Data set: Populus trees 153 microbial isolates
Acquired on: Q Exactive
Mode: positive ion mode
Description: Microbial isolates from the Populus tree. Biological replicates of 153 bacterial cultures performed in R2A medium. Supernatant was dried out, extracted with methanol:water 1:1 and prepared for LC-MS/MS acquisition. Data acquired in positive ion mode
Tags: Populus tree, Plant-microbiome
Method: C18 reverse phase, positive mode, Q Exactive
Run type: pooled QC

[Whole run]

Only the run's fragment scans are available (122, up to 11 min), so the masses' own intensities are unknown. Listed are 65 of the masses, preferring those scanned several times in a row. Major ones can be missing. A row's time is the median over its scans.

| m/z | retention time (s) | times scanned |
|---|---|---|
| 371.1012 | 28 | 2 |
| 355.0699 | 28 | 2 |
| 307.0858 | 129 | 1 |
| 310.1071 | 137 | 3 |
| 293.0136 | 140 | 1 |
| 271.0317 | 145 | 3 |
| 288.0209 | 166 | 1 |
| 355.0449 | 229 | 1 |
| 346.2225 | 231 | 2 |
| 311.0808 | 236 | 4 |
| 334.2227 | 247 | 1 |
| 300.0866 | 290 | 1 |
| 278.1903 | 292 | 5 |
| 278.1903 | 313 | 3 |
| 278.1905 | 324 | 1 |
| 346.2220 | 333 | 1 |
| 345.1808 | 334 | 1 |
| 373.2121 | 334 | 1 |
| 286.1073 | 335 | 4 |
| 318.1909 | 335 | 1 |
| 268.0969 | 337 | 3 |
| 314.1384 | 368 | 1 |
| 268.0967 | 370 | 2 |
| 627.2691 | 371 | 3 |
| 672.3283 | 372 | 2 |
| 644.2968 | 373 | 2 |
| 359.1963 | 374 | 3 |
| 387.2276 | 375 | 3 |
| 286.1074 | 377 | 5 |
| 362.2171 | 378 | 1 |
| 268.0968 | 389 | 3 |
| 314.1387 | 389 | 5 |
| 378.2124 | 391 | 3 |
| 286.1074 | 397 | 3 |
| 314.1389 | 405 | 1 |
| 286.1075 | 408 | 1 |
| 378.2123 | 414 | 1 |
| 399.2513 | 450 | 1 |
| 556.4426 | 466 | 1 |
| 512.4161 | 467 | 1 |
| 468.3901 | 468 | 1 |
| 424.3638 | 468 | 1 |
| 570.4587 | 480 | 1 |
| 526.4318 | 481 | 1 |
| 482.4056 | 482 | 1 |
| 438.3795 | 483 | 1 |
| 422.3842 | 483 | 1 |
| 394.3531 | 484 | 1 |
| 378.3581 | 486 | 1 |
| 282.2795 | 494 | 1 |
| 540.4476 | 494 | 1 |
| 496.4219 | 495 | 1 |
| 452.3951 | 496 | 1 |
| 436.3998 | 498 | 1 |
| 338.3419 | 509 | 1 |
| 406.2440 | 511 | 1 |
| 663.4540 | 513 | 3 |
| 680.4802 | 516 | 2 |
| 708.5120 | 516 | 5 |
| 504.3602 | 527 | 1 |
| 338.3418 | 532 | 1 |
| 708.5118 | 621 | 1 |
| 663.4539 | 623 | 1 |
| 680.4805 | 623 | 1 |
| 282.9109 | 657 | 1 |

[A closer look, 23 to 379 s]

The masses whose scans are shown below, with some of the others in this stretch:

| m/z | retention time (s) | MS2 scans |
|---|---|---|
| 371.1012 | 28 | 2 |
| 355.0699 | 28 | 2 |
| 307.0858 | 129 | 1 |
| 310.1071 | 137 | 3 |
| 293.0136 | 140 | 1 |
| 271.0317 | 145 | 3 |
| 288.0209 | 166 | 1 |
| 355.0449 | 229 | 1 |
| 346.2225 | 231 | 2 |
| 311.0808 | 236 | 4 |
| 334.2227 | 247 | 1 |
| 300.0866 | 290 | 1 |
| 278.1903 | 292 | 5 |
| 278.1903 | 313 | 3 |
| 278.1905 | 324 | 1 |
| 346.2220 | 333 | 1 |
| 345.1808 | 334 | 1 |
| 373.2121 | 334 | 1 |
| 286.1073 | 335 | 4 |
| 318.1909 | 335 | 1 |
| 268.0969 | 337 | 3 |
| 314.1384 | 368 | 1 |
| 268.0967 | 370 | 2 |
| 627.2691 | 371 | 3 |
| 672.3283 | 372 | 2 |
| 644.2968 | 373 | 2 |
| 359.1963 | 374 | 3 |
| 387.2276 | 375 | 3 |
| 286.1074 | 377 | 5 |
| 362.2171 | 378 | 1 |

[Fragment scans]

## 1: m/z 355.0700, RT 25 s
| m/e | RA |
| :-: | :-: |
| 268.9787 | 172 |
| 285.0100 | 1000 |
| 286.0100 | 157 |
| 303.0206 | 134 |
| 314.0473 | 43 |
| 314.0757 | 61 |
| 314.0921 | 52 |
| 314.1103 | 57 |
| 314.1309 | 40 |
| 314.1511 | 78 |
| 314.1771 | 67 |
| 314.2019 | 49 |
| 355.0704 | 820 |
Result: Reads as siloxane background ion. Confidence 0.95.

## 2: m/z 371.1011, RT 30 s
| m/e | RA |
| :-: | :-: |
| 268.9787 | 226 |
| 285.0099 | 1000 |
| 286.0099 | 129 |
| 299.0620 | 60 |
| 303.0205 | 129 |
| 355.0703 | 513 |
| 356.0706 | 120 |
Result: Reads as siloxane background ion. This scan alone may not settle the call. Confidence 0.93.

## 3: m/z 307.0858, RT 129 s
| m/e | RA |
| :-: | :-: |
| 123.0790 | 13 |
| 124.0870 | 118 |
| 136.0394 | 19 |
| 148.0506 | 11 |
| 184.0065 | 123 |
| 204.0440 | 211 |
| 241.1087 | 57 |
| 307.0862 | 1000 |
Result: Likely Cc1cc(C)nc(NS(=O)(=O)c2ccc(NC=O)cc2)n1 (C13H14N4O3S, [M+H]+). Confidence 0.72. Class: Benzene and substituted derivatives.
Chance of each structure for C13H14N4O3S [M+H]+:
  Cc1cc(C)nc(NS(=O)(=O)c2ccc(NC=O)cc2)n1 72%
  not listed 28%
Peak assignments:
  307.0862: C13H15N4O3S+ precursor
  241.1087: C13H13N4O+ (H2O2S lost)
  204.0440: C6H10N3O3S+
  184.0065: C7H6NO3S+ (*S(=O)(=O)c1ccc(NC=O)cc1)
  148.0506: C7H6N3O+
  136.0394: C7H6NO2+
  124.0870: C6H10N3+ (*Nc1nc(C)cc(C)n1)

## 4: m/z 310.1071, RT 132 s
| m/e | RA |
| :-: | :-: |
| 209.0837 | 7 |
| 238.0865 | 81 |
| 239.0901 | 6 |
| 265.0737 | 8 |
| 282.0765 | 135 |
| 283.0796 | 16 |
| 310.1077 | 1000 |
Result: C18H16NO4+; most likely C18H15NO4 as [M+H]+. No structure assigned. Confidence 0.81.
Chance of each structure for C18H15NO4 [M+H]+:
  ethyl 4-(1,3-dioxo-4H-isoquinolin-2-yl)benzoate, CCOC(=O)c1ccc(N2C(=O)Cc3ccccc3C2=O)cc1 12%
  not listed 88%
Peak assignments:
  310.1077: C18H16NO4+ precursor
  282.0765: C16H12NO4+ (C2H4 lost)
  238.0865: C15H12NO2+ (C3H4O2 lost)

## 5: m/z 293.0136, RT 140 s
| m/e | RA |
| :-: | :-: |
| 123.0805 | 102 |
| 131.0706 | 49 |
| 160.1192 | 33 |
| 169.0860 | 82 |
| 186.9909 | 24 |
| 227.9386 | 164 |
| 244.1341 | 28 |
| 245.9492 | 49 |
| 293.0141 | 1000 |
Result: The ion is C9H10N4NaO2S2+. Another ion of the same compound would help confirm this.

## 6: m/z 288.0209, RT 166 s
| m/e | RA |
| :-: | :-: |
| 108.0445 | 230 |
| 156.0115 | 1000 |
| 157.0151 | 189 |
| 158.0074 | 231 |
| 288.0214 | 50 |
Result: [M+H]+ of C10H10ClN3O3S; best candidate, uncertain: Cc1onc(NS(=O)(=O)c2ccc(N)cc2)c1Cl. Confidence 0.67.
Chance of each structure for C10H10ClN3O3S [M+H]+:
  Cc1onc(NS(=O)(=O)c2ccc(N)cc2)c1Cl 67%
  not listed 33%
Peak assignments:
  288.0214: C10H11ClN3O3S+ precursor
  156.0115: C6H6NO2S+
  108.0445: C6H6NO+

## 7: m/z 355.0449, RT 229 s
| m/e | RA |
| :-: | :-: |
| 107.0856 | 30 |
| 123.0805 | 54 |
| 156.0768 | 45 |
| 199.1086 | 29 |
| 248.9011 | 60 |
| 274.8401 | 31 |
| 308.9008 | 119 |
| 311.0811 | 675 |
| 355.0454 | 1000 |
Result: No confident formula. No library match.

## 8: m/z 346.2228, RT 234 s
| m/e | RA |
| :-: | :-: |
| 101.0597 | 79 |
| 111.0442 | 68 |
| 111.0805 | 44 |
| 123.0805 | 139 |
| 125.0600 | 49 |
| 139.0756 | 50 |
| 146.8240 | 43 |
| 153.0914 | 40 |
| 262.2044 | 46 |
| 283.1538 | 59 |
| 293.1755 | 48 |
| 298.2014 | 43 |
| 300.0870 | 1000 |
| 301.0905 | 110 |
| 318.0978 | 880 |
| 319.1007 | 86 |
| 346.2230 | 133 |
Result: Small ions: 111.0442 C6H7O2+, 101.0597 C5H9O2+. No confident formula. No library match.

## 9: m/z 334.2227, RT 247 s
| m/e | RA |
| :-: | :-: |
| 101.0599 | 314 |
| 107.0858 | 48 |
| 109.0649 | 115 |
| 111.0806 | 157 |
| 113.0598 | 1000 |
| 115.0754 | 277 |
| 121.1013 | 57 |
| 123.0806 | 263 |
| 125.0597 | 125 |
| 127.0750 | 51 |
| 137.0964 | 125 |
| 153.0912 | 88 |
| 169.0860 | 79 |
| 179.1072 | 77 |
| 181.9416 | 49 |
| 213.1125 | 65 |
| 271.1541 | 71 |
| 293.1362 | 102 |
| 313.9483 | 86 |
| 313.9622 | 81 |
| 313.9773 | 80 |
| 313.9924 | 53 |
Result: C16H32NO6+; most likely C16H28O6 as [M+NH4]+. No structure assigned. Confidence 0.84.
Peak assignments:
  271.1541: C14H23O5+
  179.1072: C11H15O2+
  169.0860: C9H13O3+
  153.0912: C9H13O2+
  137.0964: C9H13O+
  127.0750: C7H11O2+
  125.0597: C7H9O2+
  121.1013: C9H13+
  115.0754: C6H11O2+
  113.0598: C6H9O2+
  111.0806: C7H11O+
  109.0649: C7H9O+
  107.0858: C8H11+
  101.0599: C5H9O2+

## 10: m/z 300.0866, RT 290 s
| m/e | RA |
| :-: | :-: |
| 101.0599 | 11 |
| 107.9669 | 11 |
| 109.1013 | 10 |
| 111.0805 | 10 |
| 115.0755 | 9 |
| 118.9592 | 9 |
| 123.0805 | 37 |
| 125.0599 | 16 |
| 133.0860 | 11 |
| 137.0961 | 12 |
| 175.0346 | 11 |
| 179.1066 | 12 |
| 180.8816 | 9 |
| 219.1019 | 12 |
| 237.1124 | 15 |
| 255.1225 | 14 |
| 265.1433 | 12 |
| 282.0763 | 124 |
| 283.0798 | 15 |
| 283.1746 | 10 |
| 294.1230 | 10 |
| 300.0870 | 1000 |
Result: Ion formula probably C16H14NO5+. Confidence 0.54.
Peak assignments:
  300.0870: C16H14NO5+ precursor
  282.0763: C16H12NO4+ (H2O lost)
  125.0599: C7H9O2+

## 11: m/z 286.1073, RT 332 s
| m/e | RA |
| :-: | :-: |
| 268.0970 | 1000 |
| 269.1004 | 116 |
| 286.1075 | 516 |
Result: Likely Coumarin 343, O=C(O)c1cc2cc3c4c(c2oc1=O)CCCN4CCC3 (C16H15NO4, [M+H]+). Confidence 0.81. Class: Coumarins and derivatives.
Chance of each structure for C16H15NO4 [M+H]+:
  Coumarin 343, O=C(O)c1cc2cc3c4c(c2oc1=O)CCCN4CCC3 81%
  not listed 19%
Peak assignments:
  286.1075: C16H16NO4+ precursor
  268.0970: C16H14NO3+ (H2O lost)

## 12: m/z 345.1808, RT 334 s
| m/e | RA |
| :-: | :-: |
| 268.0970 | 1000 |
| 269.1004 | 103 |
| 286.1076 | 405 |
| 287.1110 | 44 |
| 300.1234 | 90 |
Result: Ion formula probably C19H25N2O4+. Confidence 0.77.
Chance of each structure for C19H21NO4 [M+NH4]+:
  CCCOC(=O)c1cccc(N2C(=O)C3C4CCC(C4)C3C2=O)c1 12%
  CC(C)OC(=O)c1cccc(N2C(=O)C3C4CCC(C4)C3C2=O)c1 8%
  CC(C)OC(=O)c1cc2cc3c4c(c2oc1=O)CCCN4CCC3 4%
  not listed 76%
Peak assignments:
  300.1234: C17H18NO4+ (C2H7N lost)
  286.1076: C16H16NO4+ (C3H9N lost)
  268.0970: C16H14NO3+

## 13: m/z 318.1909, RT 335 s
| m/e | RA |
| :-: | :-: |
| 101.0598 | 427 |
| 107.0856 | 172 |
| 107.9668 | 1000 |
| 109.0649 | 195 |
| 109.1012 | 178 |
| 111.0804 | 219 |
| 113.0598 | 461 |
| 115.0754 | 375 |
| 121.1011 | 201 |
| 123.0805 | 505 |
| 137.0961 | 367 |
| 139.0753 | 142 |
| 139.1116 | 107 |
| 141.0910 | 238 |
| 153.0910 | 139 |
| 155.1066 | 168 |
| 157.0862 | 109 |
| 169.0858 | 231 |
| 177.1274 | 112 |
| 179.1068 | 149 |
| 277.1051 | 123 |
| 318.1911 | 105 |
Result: C15H28NO6+; most likely C15H24O6 as [M+NH4]+. No structure assigned. Confidence 0.85.
Peak assignments:
  318.1911: C15H28NO6+ precursor
  177.1274: C12H17O+
  169.0858: C9H13O3+
  157.0862: C8H13O3+
  155.1066: C9H15O2+
  153.0910: C9H13O2+
  141.0910: C8H13O2+
  139.1116: C9H15O+
  139.0753: C8H11O2+
  137.0961: C9H13O+
  121.1011: C9H13+
  115.0754: C6H11O2+
  113.0598: C6H9O2+
  111.0804: C7H11O+
  109.1012: C8H13+
  109.0649: C7H9O+
  107.0856: C8H11+
  101.0598: C5H9O2+

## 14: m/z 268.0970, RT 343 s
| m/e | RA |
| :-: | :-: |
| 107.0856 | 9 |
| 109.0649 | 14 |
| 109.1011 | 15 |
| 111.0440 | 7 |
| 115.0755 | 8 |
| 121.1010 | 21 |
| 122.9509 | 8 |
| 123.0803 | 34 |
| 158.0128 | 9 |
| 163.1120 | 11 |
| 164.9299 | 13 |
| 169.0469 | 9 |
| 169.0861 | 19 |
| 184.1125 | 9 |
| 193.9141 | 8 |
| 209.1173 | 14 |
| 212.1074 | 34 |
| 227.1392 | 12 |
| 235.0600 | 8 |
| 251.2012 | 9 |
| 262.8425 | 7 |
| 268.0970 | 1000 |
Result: Ion formula probably C16H14NO3+.

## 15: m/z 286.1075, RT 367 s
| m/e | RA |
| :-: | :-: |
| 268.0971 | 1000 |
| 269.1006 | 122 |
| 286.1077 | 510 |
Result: Likely Coumarin 343, O=C(O)c1cc2cc3c4c(c2oc1=O)CCCN4CCC3 (C16H15NO4, [M+H]+). Confidence 0.81. Class: Coumarins and derivatives.
Chance of each structure for C16H15NO4 [M+H]+:
  Coumarin 343, O=C(O)c1cc2cc3c4c(c2oc1=O)CCCN4CCC3 81%
  not listed 19%
Peak assignments:
  286.1077: C16H16NO4+ precursor
  268.0971: C16H14NO3+ (H2O lost)

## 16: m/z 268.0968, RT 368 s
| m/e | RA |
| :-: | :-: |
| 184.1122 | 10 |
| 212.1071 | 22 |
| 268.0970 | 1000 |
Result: The ion is C16H14NO3+. Confidence 0.95. Class: Coumarins and derivatives.
Peak assignments:
  268.0970: C16H14NO3+ precursor
  212.1071: C14H14NO+ (C2O2 lost)
  184.1122: C13H14N+ (C3O3 lost)

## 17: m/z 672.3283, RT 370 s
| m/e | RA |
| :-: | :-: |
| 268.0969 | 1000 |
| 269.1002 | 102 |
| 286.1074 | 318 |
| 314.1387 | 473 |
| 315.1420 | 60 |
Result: Formula candidates: C38H46N3O8+ 0.09. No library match.

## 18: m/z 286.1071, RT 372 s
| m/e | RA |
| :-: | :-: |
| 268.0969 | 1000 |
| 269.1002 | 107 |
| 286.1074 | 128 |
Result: Likely Coumarin 343, O=C(O)c1cc2cc3c4c(c2oc1=O)CCCN4CCC3 (C16H15NO4, [M+H]+). Confidence 0.81.
Chance of each structure for C16H15NO4 [M+H]+:
  Coumarin 343, O=C(O)c1cc2cc3c4c(c2oc1=O)CCCN4CCC3 81%
  not listed 19%
Peak assignments:
  286.1074: C16H16NO4+ precursor
  268.0969: C16H14NO3+ (H2O lost)

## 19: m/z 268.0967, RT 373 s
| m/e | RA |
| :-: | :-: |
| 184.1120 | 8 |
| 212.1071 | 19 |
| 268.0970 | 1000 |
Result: The ion is C16H14NO3+. Confidence 0.95.
Peak assignments:
  268.0970: C16H14NO3+ precursor
  212.1071: C14H14NO+ (C2O2 lost)
  184.1120: C13H14N+ (C3O3 lost)

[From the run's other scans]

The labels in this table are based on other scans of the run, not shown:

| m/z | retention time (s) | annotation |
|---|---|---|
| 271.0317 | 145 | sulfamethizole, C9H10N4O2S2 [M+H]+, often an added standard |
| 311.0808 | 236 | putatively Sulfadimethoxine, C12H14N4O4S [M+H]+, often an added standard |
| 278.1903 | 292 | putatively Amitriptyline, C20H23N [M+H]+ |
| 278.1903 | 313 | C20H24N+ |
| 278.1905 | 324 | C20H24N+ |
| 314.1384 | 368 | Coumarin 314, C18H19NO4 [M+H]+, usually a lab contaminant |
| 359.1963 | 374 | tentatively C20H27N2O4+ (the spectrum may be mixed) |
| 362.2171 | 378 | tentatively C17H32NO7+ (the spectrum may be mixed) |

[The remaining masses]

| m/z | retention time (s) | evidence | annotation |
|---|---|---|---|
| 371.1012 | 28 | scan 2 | probably a siloxane background ion |
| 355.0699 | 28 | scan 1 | probably a siloxane background ion |
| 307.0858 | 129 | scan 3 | likely Cc1cc(C)nc(NS(=O)(=O)c2ccc(NC=O)cc2)n1, C13H14N4O3S [M+H]+ |
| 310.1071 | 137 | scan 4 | probably C18H15NO4 [M+H]+ |
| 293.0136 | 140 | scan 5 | probably C9H10N4NaO2S2+ |
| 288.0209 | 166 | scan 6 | tentatively Cc1onc(NS(=O)(=O)c2ccc(N)cc2)c1Cl, C10H10ClN3O3S [M+H]+, often an added standard |
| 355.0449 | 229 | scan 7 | unknown |
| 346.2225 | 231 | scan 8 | unknown |
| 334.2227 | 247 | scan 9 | probably C16H28O6 [M+NH4]+ |
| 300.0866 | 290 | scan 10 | tentatively C16H14NO5+ |
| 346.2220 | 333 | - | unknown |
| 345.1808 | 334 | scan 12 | tentatively C19H25N2O4+ |
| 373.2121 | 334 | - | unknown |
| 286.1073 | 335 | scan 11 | likely Coumarin 343, C16H15NO4 [M+H]+, usually a lab contaminant |
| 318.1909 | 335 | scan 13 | probably C15H24O6 [M+NH4]+ |
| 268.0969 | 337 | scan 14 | tentatively C16H14NO3+ |
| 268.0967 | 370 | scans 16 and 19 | C16H14NO3+ |
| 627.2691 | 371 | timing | probably [2M+H]+ of the molecule that gives 314.1384 (Coumarin 314), usually a lab contaminant |
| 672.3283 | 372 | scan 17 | unknown |
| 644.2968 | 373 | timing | probably [2M+NH4]+ of the molecule that gives 314.1384 (Coumarin 314), usually a lab contaminant |
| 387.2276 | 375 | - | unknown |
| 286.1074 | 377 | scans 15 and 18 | likely Coumarin 343, C16H15NO4 [M+H]+, usually a lab contaminant |

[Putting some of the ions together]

- At 368 s, 3 masses probably come from one molecule, Coumarin 314 (C18H19NO4), usually a lab contaminant: 314.1384 [M+H]+, 627.2691 [2M+H]+ and 644.2968 [2M+NH4]+.